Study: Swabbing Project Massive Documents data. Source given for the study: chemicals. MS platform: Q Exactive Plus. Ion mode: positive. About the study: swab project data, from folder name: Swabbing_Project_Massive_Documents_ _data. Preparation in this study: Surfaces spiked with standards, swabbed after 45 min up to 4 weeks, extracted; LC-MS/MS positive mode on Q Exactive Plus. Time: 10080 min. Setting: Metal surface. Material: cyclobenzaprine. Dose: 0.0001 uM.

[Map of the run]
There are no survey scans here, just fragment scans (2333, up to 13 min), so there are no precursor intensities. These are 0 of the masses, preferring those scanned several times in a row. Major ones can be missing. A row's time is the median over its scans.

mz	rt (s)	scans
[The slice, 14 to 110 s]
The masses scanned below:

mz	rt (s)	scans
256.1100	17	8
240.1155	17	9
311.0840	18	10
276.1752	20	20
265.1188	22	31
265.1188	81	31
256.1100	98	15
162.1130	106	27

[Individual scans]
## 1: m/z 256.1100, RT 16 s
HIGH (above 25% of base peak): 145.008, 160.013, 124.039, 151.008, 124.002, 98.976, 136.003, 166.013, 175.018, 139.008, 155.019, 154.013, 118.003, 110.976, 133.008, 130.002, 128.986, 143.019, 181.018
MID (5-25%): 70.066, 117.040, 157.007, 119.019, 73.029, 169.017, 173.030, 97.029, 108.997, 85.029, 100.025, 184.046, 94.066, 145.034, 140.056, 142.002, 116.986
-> Likely inorganic or metal-containing ion. This scan alone may not settle the call.

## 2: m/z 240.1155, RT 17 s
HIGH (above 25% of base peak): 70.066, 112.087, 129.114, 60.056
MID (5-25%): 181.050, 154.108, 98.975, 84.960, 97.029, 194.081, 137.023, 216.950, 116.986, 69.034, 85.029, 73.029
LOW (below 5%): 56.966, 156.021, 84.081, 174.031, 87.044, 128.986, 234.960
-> Likely metal adduct ion. This scan alone may not settle the call.

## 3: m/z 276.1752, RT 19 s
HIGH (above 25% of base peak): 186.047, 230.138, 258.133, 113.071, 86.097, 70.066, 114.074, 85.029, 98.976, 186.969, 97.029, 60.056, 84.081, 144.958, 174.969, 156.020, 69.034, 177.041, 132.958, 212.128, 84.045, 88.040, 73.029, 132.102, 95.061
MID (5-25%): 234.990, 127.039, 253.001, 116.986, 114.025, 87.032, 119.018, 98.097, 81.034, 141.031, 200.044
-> Likely inorganic or metal-containing ion. This scan alone may not settle the call.

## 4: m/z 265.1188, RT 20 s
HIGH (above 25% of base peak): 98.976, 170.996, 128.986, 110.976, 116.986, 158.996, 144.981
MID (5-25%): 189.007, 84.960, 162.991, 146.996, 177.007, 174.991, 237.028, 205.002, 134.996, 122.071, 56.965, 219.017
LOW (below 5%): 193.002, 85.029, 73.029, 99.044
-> Reads as calcium adduct ion (CaC7H21N4O4+).

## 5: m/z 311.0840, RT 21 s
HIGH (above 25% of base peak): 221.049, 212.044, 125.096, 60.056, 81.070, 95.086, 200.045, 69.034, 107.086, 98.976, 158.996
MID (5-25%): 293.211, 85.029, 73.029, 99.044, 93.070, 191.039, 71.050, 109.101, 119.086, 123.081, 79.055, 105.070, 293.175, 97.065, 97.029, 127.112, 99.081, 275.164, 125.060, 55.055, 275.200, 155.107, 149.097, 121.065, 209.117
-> Reads as calcium adduct ion (CaC10H23O6S+). This scan alone may not settle the call.

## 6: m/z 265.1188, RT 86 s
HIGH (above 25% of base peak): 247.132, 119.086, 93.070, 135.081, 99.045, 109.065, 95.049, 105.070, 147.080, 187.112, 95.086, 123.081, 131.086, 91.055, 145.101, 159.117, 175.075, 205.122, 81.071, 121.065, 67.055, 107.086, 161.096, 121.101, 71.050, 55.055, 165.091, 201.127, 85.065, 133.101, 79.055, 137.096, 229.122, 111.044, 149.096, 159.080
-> Composition C13H17N2O4+; not identified further. Likely class: Carboxylic acids and derivatives. This scan alone may not settle the call.
Peak formulas, by exact mass:
175.075 C11H11O2+ loss of C2H6N2O2
165.091 C10H13O2+ loss of C3H4N2O2
161.096 C11H13O+ loss of C2H4N2O3
159.117 C12H15+ loss of CH2N2O4
159.080 C11H11O+ loss of C2H6N2O3
149.096 C10H13O+ loss of C3H4N2O3
147.080 C10H11O+ loss of C3H6N2O3
145.101 C11H13+ loss of C2H4N2O4
137.096 C9H13O+ loss of C4H4N2O3
135.081 C9H11O+ loss of C4H6N2O3
133.101 C10H13+ loss of C3H4N2O4
131.086 C10H11+ loss of C3H6N2O4
123.081 C8H11O+ loss of C5H6N2O3
121.101 C9H13+ loss of C4H4N2O4
121.065 C8H9O+ loss of C5H8N2O3
119.086 C9H11+ loss of C4H6N2O4
111.044 C6H7O2+ loss of C7H10N2O2
109.065 C7H9O+ loss of C6H8N2O3
107.086 C8H11+ loss of C5H6N2O4
105.070 C8H9+ loss of C5H8N2O4
99.045 C5H7O2+ loss of C8H10N2O2
95.086 C7H11+ loss of C6H6N2O4
95.049 C6H7O+ loss of C7H10N2O3
93.070 C7H9+ loss of C6H8N2O4
91.055 C7H7+ loss of C6H10N2O4
85.065 C5H9O+ loss of C8H8N2O3
81.071 C6H9+ loss of C7H8N2O4
79.055 C6H7+ loss of C7H10N2O4
71.050 C4H7O+ loss of C9H10N2O3
67.055 C5H7+ loss of C8H10N2O4
55.055 C4H7+

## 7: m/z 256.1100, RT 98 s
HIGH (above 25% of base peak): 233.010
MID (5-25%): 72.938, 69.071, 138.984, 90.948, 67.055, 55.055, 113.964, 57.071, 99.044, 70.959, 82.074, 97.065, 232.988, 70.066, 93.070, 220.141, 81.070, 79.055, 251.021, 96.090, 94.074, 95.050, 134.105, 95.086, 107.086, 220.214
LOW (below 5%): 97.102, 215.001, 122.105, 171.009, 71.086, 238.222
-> Reads as iron adduct ion (FeC10H25O2Na+).

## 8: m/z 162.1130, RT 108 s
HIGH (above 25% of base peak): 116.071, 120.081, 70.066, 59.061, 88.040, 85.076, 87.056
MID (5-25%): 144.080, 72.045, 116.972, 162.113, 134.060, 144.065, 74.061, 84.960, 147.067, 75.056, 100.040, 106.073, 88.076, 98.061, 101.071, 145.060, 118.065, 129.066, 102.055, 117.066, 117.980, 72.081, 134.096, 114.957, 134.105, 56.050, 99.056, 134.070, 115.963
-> Composition C7H16NO3+; not identified further.

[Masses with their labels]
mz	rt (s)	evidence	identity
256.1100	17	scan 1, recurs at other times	probably an inorganic or metal-containing ion (perhaps background, or a peak's tail)
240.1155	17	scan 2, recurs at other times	probably a metal adduct ion (perhaps background, or a peak's tail)
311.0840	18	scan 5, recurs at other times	probably a calcium adduct ion (perhaps background, or a peak's tail)
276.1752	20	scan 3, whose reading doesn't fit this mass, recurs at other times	unassigned (perhaps background, or a peak's tail)
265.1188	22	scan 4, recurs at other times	probably a calcium adduct ion (perhaps background, or a peak's tail)
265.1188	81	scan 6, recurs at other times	probably C13H17N2O4+ (perhaps background, or a peak's tail)
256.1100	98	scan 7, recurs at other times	probably an iron adduct ion (perhaps background, or a peak's tail)
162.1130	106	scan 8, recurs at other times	probably C7H16NO3+ (perhaps background, or a peak's tail)